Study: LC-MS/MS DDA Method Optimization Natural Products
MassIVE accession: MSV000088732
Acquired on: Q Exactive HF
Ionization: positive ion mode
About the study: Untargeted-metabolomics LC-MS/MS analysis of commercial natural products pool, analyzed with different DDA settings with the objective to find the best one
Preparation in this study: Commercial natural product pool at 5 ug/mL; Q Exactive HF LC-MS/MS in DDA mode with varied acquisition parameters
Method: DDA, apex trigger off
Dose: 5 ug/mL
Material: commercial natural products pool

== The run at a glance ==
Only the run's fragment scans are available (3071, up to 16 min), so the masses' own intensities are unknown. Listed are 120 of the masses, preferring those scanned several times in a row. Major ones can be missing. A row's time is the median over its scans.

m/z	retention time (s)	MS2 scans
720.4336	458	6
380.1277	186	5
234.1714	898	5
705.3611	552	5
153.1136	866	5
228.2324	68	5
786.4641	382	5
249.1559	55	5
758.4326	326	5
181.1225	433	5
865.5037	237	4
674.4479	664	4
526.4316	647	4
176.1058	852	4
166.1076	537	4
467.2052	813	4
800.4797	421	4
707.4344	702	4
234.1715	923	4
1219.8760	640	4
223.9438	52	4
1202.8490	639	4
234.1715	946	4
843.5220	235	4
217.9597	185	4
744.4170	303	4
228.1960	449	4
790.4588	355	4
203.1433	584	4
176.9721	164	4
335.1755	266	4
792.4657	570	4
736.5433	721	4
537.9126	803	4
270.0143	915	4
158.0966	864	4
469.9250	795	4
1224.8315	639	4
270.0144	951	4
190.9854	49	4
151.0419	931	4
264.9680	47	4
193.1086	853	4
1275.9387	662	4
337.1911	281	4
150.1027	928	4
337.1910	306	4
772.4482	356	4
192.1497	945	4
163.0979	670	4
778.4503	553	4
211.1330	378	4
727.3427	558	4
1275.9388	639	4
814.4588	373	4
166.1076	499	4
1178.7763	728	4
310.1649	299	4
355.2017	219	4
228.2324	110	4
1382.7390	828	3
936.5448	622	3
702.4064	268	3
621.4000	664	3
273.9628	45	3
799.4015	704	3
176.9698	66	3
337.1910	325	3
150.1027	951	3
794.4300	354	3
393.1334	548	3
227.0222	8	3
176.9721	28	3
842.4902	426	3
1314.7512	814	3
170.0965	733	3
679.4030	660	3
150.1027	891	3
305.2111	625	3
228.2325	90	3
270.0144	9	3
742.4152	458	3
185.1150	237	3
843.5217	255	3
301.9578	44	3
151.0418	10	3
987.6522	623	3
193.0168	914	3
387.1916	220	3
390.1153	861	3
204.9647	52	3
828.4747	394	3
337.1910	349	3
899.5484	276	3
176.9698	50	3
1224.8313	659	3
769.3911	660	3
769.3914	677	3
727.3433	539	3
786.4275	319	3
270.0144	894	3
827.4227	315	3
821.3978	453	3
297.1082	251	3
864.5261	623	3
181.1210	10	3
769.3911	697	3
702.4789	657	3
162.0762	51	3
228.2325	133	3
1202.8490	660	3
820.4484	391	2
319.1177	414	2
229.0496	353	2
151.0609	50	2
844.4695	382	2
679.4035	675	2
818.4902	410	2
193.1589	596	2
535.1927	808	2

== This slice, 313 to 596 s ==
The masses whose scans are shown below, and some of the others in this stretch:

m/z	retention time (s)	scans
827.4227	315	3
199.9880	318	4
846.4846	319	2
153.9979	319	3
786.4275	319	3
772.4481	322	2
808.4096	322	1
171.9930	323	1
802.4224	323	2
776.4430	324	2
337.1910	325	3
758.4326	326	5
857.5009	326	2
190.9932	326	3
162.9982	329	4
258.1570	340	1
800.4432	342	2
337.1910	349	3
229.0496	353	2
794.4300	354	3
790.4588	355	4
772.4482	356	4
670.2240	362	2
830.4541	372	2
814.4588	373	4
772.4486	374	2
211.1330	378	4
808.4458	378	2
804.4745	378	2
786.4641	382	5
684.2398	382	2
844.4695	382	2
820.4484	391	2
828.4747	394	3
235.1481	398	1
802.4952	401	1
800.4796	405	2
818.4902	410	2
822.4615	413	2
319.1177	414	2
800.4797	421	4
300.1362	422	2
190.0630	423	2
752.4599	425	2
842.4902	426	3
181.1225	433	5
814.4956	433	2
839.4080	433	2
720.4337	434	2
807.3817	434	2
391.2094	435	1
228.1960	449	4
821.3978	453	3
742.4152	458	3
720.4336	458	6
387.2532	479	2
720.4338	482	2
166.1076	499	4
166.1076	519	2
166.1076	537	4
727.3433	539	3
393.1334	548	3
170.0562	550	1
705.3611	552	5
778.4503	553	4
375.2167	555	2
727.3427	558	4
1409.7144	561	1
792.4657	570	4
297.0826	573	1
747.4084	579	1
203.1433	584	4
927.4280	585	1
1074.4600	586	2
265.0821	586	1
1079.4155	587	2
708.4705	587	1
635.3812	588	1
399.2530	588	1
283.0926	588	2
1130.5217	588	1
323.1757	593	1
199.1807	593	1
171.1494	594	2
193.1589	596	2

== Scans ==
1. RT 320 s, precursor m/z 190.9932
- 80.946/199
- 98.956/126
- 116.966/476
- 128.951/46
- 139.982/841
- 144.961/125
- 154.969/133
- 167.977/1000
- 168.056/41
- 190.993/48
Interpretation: Reads as inorganic or metal-containing ion.

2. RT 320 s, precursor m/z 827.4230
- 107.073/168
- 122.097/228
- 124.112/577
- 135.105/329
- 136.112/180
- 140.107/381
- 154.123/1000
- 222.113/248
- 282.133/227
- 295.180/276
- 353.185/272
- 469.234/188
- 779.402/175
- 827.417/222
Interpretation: Ion C46H59N4O10+, likely [M+H]+ of C46H58N4O10; structure open.
Peaks:
107.073 C7H9N+•
122.097 C8H12N+
124.112 C8H14N+
135.105 C9H13N+•
136.112 C9H14N+
140.107 C8H14NO+
154.123 C9H16NO+
222.113 C12H16NO3+
282.133 C14H20NO5+
295.180 C19H23N2O+
469.234 C26H33N2O6+
779.402 C45H55N4O8+
827.417 C46H59N4O10+ (precursor)
Structure candidates for C46H58N4O10 [M+H]+, most likely first:
0.10 CCC1(O)CC2CN(CCc3c([nH]c4ccccc34)C(C(=O)OC)(c3cc4c(cc3OC)N(C)C3C(O)(C(=O)OC)C(OC(C)=O)C5(CC)C=CC[N+]6([O-])CCC43C56)C2)C1
0.07 CCC1(O)CC2CC(C(=O)OC)(c3cc4c(cc3OC)N(C)C3C(O)(C(=O)OC)C(OC(C)=O)C5(CC)C=CCN6CCC43C65)c3[nH]c4ccccc4c3CC[N+]([O-])(C2)C1
0.07 CCC1(O)CC2CN(CCc3c([nH]c4ccccc34)C(C(=O)OC)(c3cc4c(cc3OC)N(C)C3C(O)(C(=O)OC)C(OC(=O)CO)C5(CC)C=CCN6CCC43C65)C2)C1
0.76 not listed

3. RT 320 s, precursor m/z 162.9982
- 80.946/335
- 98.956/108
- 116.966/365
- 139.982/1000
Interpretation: Reads as inorganic or metal-containing ion.

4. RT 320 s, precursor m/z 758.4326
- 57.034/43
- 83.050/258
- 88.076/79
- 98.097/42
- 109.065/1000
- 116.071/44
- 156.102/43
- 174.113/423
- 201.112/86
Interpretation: Tentatively Leucomycin A7, CCC(=O)OC1C(C)OC(OC2C(C)OC(OC3C(CC=O)CC(C)C(O)C=CC=CCC(C)OC(=O)CC(O)C3OC)C(O)C2N(C)C)CC1(C)O (C38H63NO14, [M+H]+).
Peaks:
57.034 C3H5O+
83.050 C5H7O+
88.076 C4H10NO+
98.097 C6H12N+
109.065 C7H9O+
116.071 C5H10NO2+
156.102 C8H14NO2+
174.113 C8H16NO3+
201.112 C10H17O4+
Structure candidates for C38H63NO14 [M+H]+, most likely first:
0.69 Leucomycin A7, CCC(=O)OC1C(C)OC(OC2C(C)OC(OC3C(CC=O)CC(C)C(O)C=CC=CCC(C)OC(=O)CC(O)C3OC)C(O)C2N(C)C)CC1(C)O
0.31 not listed

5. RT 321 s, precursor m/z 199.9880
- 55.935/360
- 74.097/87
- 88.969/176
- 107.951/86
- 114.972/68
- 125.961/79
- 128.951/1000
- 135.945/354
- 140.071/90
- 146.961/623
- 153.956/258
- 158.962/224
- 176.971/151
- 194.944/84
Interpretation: Reads as inorganic or metal-containing ion.

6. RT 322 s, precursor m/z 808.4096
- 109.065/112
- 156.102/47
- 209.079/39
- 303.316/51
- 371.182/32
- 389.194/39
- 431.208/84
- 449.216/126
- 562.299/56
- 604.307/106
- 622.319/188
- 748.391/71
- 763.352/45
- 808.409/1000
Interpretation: [M+Na]+ of C39H63NO15; a weak lead is Leucomycin A8, COC1C(OC(C)=O)CC(=O)OC(C)CC=CC=CC(O)C(C)CC(CC=O)C1OC1OC(C)C(OC2CC(C)(O)C(OC(C)=O)C(C)O2)C(N(C)C)C1O or something close to it. Class: Carboxylic acids and derivatives.
Peaks:
109.065 C7H9O+
156.102 C8H14NO2+
209.079 C9H14NaO4+
389.194 C20H30NaO6+
431.208 C24H31O7+
449.216 C22H34NaO8+
562.299 C28H45NNaO9+
763.352 C37H56NaO15+
808.409 C39H63NNaO15+ (precursor)
Structure candidates for C39H63NO15 [M+Na]+, most likely first:
0.25 Leucomycin A8, COC1C(OC(C)=O)CC(=O)OC(C)CC=CC=CC(O)C(C)CC(CC=O)C1OC1OC(C)C(OC2CC(C)(O)C(OC(C)=O)C(C)O2)C(N(C)C)C1O
0.15 COC1C(O)CC(=O)OC(C)CC=CC=CC(OC(C)=O)C(C)CC(CC=O)C1OC1OC(C)C(OC2CC(C)(O)C(OC(C)=O)C(C)O2)C(N(C)C)C1O
0.12 COC1C(OC(C)=O)CC(=O)OC(C)CC=CC=CC(O)C(C)CC(CC=O)C1OC1OC(C)C(OC2CC(C)(OC(C)=O)C(O)C(C)O2)C(N(C)C)C1O
0.48 not listed

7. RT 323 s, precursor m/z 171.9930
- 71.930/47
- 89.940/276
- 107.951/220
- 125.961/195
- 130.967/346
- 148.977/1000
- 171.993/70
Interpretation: Reads as inorganic or metal-containing ion.

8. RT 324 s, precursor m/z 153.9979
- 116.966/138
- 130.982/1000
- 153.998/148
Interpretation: Reads as inorganic or metal-containing ion.

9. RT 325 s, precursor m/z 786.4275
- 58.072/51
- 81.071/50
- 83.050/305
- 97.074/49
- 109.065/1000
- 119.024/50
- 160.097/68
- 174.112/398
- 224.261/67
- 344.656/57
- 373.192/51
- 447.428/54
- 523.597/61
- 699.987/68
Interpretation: Comes out with scan 6, and together they fit one molecule, C39H63NO15, as [M+Na]+ there and [M+H]+ here. [M+H]+ of C39H63NO15; a weak lead is Leucomycin A8, COC1C(OC(C)=O)CC(=O)OC(C)CC=CC=CC(O)C(C)CC(CC=O)C1OC1OC(C)C(OC2CC(C)(O)C(OC(C)=O)C(C)O2)C(N(C)C)C1O or something close to it.
Peaks:
81.071 C6H9+
83.050 C5H7O+
109.065 C7H9O+
160.097 C7H14NO3+
174.112 C8H16NO3+
Structure candidates for C39H63NO15 [M+H]+, most likely first:
0.34 Leucomycin A8, COC1C(OC(C)=O)CC(=O)OC(C)CC=CC=CC(O)C(C)CC(CC=O)C1OC1OC(C)C(OC2CC(C)(O)C(OC(C)=O)C(C)O2)C(N(C)C)C1O
0.13 COC1C(O)CC(=O)OC(C)CC=CC=CC(OC(C)=O)C(C)CC(CC=O)C1OC1OC(C)C(OC2CC(C)(O)C(OC(C)=O)C(C)O2)C(N(C)C)C1O
0.53 not listed

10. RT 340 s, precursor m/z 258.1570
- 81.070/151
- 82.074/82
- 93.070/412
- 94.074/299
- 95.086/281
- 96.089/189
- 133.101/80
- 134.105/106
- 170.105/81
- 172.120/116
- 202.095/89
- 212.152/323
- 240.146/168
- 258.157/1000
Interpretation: Composition C17H21O2+; not identified further. What was isolated is the M+1 isotope of that ion.

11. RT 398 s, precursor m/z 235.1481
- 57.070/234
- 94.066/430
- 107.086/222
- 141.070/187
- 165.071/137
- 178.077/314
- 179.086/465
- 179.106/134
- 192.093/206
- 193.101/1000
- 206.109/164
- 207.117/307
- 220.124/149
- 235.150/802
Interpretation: Ion formula probably C18H19+.
Peaks:
57.070 C4H9+
107.086 C8H11+
141.070 C11H9+
165.071 C13H9+
178.077 C14H10+•
179.086 C14H11+
192.093 C15H12+•
193.101 C15H13+
206.109 C16H14+•
207.117 C16H15+
235.150 C18H19+ (precursor)

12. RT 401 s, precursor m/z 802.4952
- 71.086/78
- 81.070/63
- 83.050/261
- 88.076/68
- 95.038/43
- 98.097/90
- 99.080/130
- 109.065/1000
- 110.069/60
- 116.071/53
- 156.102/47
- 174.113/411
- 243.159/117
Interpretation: Ion formula probably C41H72NO14+.
Peaks:
71.086 C5H11+
81.070 C6H9+
83.050 C5H7O+
88.076 C4H10NO+
98.097 C6H12N+
99.080 C6H11O+
109.065 C7H9O+
116.071 C5H10NO2+
156.102 C8H14NO2+
174.113 C8H16NO3+
243.159 C13H23O4+

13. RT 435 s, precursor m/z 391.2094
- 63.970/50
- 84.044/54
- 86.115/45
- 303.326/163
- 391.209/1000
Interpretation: Ion formula probably C20H32NaO6+.

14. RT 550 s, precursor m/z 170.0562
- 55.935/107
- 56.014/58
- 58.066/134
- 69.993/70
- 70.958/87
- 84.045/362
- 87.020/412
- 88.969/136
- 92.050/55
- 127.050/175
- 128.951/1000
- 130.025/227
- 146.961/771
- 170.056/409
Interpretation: Ion formula probably C6H8N3O3+.

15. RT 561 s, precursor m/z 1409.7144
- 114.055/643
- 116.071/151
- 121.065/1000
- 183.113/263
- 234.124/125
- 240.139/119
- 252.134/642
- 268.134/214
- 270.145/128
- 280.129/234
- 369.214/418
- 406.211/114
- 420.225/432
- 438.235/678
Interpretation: [2M+H]+ of C37H48N6O8; a weak lead is Antibiotic A-54556B, CC=CC=CC=CC(=O)NC(Cc1ccccc1)C(=O)NC1COC(=O)C2CCCN2C(=O)C(C)NC(=O)C(C)N(C)C(=O)C2CCCN2C1=O or something close to it. This ion alone may not settle the call.
Peaks:
114.055 C5H8NO2+
116.071 C5H10NO2+
121.065 C8H9O+
183.113 C9H15N2O2+
234.124 C12H16N3O2+
240.139 C16H18NO+
252.134 C12H18N3O3+
268.134 C17H18NO2+
270.145 C12H20N3O4+
280.129 C13H18N3O4+
369.214 C17H29N4O5+
406.211 C20H24N9O+

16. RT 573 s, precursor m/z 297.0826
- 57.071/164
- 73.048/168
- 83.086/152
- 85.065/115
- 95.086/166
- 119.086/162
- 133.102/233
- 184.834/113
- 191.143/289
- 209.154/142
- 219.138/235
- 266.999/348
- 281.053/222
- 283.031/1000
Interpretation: Fragments with one fitting formula: 85.065 C5H9O+.

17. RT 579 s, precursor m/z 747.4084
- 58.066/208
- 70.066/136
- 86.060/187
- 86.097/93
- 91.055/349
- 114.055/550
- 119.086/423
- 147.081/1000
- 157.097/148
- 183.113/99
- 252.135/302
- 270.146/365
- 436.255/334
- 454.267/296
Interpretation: Ion C40H55N6O8+, likely [M+H]+ of C40H54N6O8; structure open.
Peaks:
58.066 C3H8N+
70.066 C4H8N+
86.060 C4H8NO+
86.097 C5H12N+
91.055 C7H7+
114.055 C5H8NO2+
119.086 C9H11+
147.081 C10H11O+
157.097 C7H13N2O2+
183.113 C9H15N2O2+
252.135 C12H18N3O3+
270.146 C12H20N3O4+
436.255 C21H34N5O5+
454.267 C21H36N5O6+

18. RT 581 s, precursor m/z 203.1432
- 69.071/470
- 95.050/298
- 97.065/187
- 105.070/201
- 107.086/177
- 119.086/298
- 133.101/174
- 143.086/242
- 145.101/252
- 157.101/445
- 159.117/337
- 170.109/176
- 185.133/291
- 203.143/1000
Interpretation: Composition C14H19O+; not identified further.
Peaks:
69.071 C5H9+
95.050 C6H7O+
97.065 C6H9O+
105.070 C8H9+
107.086 C8H11+
119.086 C9H11+
133.101 C10H13+
143.086 C11H11+
145.101 C11H13+
157.101 C12H13+
159.117 C12H15+
170.109 C13H14+•
185.133 C14H17+
203.143 C14H19O+ (precursor)

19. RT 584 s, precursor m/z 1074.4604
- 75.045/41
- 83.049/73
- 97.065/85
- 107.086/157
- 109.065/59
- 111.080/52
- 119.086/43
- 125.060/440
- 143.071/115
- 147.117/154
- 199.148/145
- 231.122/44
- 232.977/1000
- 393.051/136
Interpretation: [M+NH4]+ of Fidaxomicin (C52H74Cl2O18); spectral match. O=C(OC1C(C)OC(OCC2=CC=CCC(O)C(C)=CC(CC)C(OC3OC(C)(C)C(OC(=O)C(C)C)C(O)C3O)C(C)=CC(C)=CCC(C(C)O)OC2=O)C(OC)C1O)c1c(O)c(Cl)c(O)c(Cl)c1CC No standard was run, so an isomer is possible.
Peaks:
75.045 C3H7O2+
83.049 C5H7O+
97.065 C6H9O+
107.086 C8H11+
109.065 C7H9O+
111.080 C7H11O+
119.086 C9H11+
125.060 C7H9O2+
143.071 C7H11O3+
147.117 C11H15+
199.148 C15H19+
231.122 C11H19O5+
232.977 C9H7Cl2O3+

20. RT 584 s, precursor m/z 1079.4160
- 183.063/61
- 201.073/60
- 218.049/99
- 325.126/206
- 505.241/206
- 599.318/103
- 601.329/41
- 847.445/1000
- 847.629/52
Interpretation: Elutes with scan 19, and the two masses fit one molecule, C52H74Cl2O18, as [M+NH4]+ there and [M+Na]+ here. Tentative: Fidaxomicin (C52H74Cl2O18, [M+Na]+), CCc1c(Cl)c(O)c(Cl)c(O)c1C(=O)OC1C(C)OC(OCC2=CC=CCC(O)C(C)=CC(CC)C(OC3OC(C)(C)C(OC(=O)C(C)C)C(O)C3O)C(C)=CC(C)=CCC(C(C)O)OC2=O)C(OC)C1O, or a close isomer.
Peaks:
183.063 C7H12NaO4+
201.073 C7H14NaO5+
325.126 C14H22NaO7+

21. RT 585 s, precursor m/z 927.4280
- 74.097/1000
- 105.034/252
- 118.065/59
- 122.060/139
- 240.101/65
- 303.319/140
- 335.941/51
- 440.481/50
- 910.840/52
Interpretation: Fragments with one fitting formula: 122.060 C7H8NO+, 118.065 C8H8N+, 74.097 C4H12N+.

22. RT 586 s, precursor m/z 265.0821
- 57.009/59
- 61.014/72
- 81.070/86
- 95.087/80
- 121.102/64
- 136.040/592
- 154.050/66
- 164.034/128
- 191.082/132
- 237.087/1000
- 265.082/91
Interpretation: Composition C12H13N2O5+; not identified further.
Peaks:
81.070 C6H9+
121.102 C9H13+
136.040 C7H6NO2+
154.050 C7H8NO3+
164.034 C8H6NO3+
191.082 C10H11N2O2+
237.087 C11H13N2O4+
265.082 C12H13N2O5+ (precursor)
Structure candidates, most likely first:
0.07 CC1OC(=O)C1NC(=O)c1cccc(NC=O)c1O as [M+H]+ (in silico)
0.07 Streptomyceamide B, CC1OC(=O)c2cccc(NC=O)c2OC(=O)C1N as [M+H]+
0.06 N-(3-formamido-2-hydroxybenzoyl)-l-threonine, CC(O)C(NC(=O)c1cccc(NC=O)c1O)C(=O)O as [M+H-H2O]+
0.06 CC1OC(c2cccc(NC=O)c2O)=NC1C(=O)O as [M+H]+ (in silico)
0.74 not listed

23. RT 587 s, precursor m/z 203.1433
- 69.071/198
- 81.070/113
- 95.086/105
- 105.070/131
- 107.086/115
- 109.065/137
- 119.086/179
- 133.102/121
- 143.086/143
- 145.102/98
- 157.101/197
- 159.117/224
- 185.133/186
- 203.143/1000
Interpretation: Composition C14H19O+; not identified further.
Peaks:
69.071 C5H9+
81.070 C6H9+
95.086 C7H11+
105.070 C8H9+
107.086 C8H11+
109.065 C7H9O+
119.086 C9H11+
133.102 C10H13+
143.086 C11H11+
145.102 C11H13+
157.101 C12H13+
159.117 C12H15+
185.133 C14H17+
203.143 C14H19O+ (precursor)

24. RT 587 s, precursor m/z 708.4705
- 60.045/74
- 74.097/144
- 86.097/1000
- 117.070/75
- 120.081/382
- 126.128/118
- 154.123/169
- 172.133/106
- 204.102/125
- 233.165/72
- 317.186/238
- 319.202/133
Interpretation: Fragments with one fitting formula: 172.133 C9H18NO2+, 154.123 C9H16NO+, 126.128 C8H16N+, 120.081 C8H10N+, 117.070 C9H9+, 86.097 C5H12N+.

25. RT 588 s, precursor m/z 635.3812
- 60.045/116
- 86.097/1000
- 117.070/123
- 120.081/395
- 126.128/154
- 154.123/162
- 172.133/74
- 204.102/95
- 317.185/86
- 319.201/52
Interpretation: [M+H]+ of C36H50N4O6; a weak lead is CC(=O)NC(CCc1ccccc1)C(=O)NC(CC(C)C)C(=O)NC(Cc1ccccc1)C(=O)NC(CC(C)C)C(=O)C1(C)CO1 or something close to it. Class: Polypeptides. This ion alone may not settle the call.
Peaks:
60.045 C2H6NO+
86.097 C5H12N+
117.070 C9H9+
120.081 C8H10N+
126.128 C8H16N+
154.123 C9H16NO+
172.133 C9H18NO2+
204.102 C12H14NO2+
319.201 C18H27N2O3+

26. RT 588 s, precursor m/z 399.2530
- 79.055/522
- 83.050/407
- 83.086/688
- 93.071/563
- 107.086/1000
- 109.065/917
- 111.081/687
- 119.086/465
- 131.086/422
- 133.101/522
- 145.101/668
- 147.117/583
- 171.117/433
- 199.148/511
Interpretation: Composition C25H35O4+; not identified further.
Peaks:
79.055 C6H7+
83.050 C5H7O+
83.086 C6H11+
93.071 C7H9+
107.086 C8H11+
109.065 C7H9O+
111.081 C7H11O+
119.086 C9H11+
131.086 C10H11+
133.101 C10H13+
145.101 C11H13+
147.117 C11H15+
171.117 C13H15+
199.148 C15H19+

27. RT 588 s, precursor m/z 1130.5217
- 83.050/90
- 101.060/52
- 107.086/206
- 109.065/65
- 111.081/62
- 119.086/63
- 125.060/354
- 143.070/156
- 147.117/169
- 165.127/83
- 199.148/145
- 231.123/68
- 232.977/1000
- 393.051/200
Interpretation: Level 3: related to the [M+NH4]+ ion of Fidaxomicin, CCc1c(Cl)c(O)c(Cl)c(O)c1C(=O)OC1C(C)OC(OCC2=CC=CCC(O)C(C)=CC(CC)C(OC3OC(C)(C)C(OC(=O)C(C)C)C(O)C3O)C(C)=CC(C)=CCC(C(C)O)OC2=O)C(OC)C1O, with +C4H8 (+56.0626 Da). Formula C56H82Cl2O18, [M+NH4]+.
Peaks:
83.050 C5H7O+
101.060 C5H9O2+
107.086 C8H11+
109.065 C7H9O+
111.081 C7H11O+
119.086 C9H11+
125.060 C7H9O2+
143.070 C7H11O3+
147.117 C11H15+
165.127 C11H17O+
199.148 C15H19+
231.123 C11H19O5+
232.977 C9H7Cl2O3+

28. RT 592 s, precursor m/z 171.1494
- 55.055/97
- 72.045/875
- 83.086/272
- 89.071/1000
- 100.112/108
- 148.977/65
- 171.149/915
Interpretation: Ion C9H19N2O+, likely [M+H]+ of C9H18N2O; structure open.
Peaks:
55.055 C4H7+
72.045 C3H6NO+
83.086 C6H11+
89.071 C3H9N2O+
100.112 C6H14N+
171.149 C9H19N2O+ (precursor)
Structure candidates for C9H18N2O [M+H]+, most likely first:
0.15 3-Cyclohexyl-1,1-dimethylurea, CN(C)C(=O)NC1CCCCC1
0.85 not listed

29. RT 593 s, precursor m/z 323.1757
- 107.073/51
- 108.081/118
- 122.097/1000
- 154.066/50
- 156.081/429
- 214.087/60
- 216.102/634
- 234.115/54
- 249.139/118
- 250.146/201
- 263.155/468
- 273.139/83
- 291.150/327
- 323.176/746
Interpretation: Composition C20H23N2O2+; not identified further.
Peaks:
108.081 C7H10N+
122.097 C8H12N+
154.066 C11H8N+
156.081 C11H10N+
214.087 C13H12NO2+
216.102 C13H14NO2+
249.139 C17H17N2+
263.155 C18H19N2+
273.139 C19H17N2+
291.150 C19H19N2O+
323.176 C20H23N2O2+ (precursor)

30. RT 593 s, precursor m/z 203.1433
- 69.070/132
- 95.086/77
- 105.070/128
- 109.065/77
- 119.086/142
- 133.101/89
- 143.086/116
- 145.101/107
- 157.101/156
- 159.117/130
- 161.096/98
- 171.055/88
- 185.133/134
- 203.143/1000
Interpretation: Composition C14H19O+; not identified further.
Peaks:
69.070 C5H9+
95.086 C7H11+
105.070 C8H9+
109.065 C7H9O+
119.086 C9H11+
133.101 C10H13+
143.086 C11H11+
145.101 C11H13+
157.101 C12H13+
159.117 C12H15+
161.096 C11H13O+
185.133 C14H17+
203.143 C14H19O+ (precursor)

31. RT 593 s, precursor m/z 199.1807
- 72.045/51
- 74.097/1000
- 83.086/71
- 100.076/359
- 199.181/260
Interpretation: Ion C11H23N2O+, likely [M+H]+ of C11H22N2O; structure open.
Peaks:
72.045 C3H6NO+
74.097 C4H12N+
83.086 C6H11+
100.076 C5H10NO+
199.181 C11H23N2O+ (precursor)
Structure candidates for C11H22N2O [M+H]+, most likely first:
0.20 3-cyclohexyl-1,1-diethylurea, CCN(CC)C(=O)NC1CCCCC1
0.80 not listed

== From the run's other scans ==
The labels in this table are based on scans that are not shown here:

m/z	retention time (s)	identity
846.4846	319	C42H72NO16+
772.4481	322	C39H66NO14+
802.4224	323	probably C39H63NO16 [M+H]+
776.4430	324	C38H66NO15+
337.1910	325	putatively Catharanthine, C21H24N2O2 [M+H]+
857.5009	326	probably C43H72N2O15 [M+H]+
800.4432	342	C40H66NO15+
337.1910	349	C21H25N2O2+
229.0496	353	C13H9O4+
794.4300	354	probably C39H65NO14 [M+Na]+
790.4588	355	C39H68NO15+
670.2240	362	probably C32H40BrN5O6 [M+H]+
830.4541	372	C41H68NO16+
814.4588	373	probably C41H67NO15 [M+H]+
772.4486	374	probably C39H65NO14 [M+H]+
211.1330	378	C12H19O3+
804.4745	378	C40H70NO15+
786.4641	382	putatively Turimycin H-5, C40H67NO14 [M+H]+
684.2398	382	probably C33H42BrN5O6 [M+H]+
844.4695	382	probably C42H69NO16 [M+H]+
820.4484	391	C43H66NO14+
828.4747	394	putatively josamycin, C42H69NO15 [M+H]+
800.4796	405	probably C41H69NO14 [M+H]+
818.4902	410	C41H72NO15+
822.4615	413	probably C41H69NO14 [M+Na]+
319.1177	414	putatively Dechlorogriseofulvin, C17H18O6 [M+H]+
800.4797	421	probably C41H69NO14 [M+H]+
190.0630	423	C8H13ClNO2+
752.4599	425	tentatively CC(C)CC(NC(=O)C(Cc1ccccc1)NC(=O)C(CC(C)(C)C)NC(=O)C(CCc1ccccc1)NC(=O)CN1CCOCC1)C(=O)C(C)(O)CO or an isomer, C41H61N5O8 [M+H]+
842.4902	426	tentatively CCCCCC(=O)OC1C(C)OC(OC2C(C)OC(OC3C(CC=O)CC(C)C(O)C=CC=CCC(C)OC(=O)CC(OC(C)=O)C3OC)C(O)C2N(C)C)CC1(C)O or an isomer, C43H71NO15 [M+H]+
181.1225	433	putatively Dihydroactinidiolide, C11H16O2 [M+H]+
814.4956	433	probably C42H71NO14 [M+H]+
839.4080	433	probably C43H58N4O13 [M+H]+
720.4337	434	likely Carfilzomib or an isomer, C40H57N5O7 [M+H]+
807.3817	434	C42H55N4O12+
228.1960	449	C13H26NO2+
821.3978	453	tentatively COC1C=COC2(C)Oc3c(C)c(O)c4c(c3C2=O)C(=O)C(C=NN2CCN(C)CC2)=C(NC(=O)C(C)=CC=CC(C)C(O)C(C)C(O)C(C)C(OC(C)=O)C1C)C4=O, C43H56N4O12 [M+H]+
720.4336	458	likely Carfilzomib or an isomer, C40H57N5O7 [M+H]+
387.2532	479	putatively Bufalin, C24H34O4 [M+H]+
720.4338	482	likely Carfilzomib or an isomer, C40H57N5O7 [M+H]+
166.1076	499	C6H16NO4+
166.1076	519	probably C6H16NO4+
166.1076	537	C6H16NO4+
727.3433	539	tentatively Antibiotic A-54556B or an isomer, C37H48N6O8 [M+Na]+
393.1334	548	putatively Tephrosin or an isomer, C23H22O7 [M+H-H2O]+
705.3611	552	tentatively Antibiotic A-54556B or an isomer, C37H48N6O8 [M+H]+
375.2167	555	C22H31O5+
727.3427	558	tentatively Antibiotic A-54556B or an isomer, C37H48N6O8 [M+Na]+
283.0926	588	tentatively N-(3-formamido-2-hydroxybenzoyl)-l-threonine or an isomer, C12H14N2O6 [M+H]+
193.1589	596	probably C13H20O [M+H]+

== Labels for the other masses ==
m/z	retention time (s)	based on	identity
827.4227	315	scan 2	probably C46H58N4O10 [M+H]+
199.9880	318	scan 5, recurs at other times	probably an inorganic or metal-containing ion (perhaps background, or a peak's tail)
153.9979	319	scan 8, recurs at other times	probably an inorganic or metal-containing ion (perhaps background, or a peak's tail)
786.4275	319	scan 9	tentatively Leucomycin A8 or an isomer, C39H63NO15 [M+H]+
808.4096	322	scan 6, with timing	probably [M+Na]+ of the molecule that gives 786.4275 (tentatively Leucomycin A8 or an isomer)
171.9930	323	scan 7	probably an inorganic or metal-containing ion
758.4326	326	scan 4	tentatively Leucomycin A7, C38H63NO14 [M+H]+
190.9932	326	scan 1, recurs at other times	probably an inorganic or metal-containing ion (perhaps background, or a peak's tail)
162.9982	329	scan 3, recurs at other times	probably an inorganic or metal-containing ion (perhaps background, or a peak's tail)
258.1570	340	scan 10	perhaps an isotope peak of C17H21O2+
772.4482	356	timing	probably [M+H]+ of the molecule that gives 794.4300 (C39H65NO14)
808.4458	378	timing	probably [M+Na]+ of the molecule that gives 786.4641 (putatively Turimycin H-5)
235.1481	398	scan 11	tentatively C18H19+
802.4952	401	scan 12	tentatively C41H72NO14+
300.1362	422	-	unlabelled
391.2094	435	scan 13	tentatively C20H32NaO6+
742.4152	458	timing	probably [M+Na]+ of the molecule that gives 720.4336 (likely Carfilzomib or an isomer)
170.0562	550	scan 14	tentatively C6H8N3O3+
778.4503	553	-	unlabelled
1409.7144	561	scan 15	tentatively Antibiotic A-54556B or an isomer, C37H48N6O8 [2M+H]+
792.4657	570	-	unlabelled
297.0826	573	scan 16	unlabelled
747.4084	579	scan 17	probably C40H54N6O8 [M+H]+
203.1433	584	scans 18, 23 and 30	C14H19O+
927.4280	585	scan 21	unlabelled
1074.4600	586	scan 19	putatively Fidaxomicin or an isomer, C52H74Cl2O18 [M+NH4]+
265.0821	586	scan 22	C12H13N2O5+
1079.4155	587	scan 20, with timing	probably [M+Na]+ of the molecule that gives 1074.4600 (putatively Fidaxomicin or an isomer)
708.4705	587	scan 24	unlabelled
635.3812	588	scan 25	tentatively CC(=O)NC(CCc1ccccc1)C(=O)NC(CC(C)C)C(=O)NC(Cc1ccccc1)C(=O)NC(CC(C)C)C(=O)C1(C)CO1 or an isomer, C36H50N4O6 [M+H]+
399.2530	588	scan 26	C25H35O4+
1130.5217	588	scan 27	probably C56H82Cl2O18 [M+NH4]+
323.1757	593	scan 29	C20H23N2O2+
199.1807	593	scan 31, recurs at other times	probably C11H22N2O [M+H]+ (perhaps background, or a peak's tail)
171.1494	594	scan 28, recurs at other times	probably C9H18N2O [M+H]+ (perhaps background, or a peak's tail)

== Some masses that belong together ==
- At 319 s, 2 masses probably come from one molecule, tentatively Leucomycin A8 or an isomer (C39H63NO15): 786.4275 [M+H]+ and 808.4096 [M+Na]+.
- At 354 s, 2 masses probably come from one molecule, C39H65NO14: 794.4300 [M+Na]+ and 772.4482 [M+H]+.
- At 382 s, 2 masses probably come from one molecule, putatively Turimycin H-5 (C40H67NO14): 786.4641 [M+H]+ and 808.4458 [M+Na]+.
- At 458 s, 2 masses probably come from one molecule, likely Carfilzomib or an isomer (C40H57N5O7): 720.4336 [M+H]+ and 742.4152 [M+Na]+.
- At 586 s, 2 masses probably come from one molecule, putatively Fidaxomicin or an isomer (C52H74Cl2O18): 1074.4600 [M+NH4]+ and 1079.4155 [M+Na]+.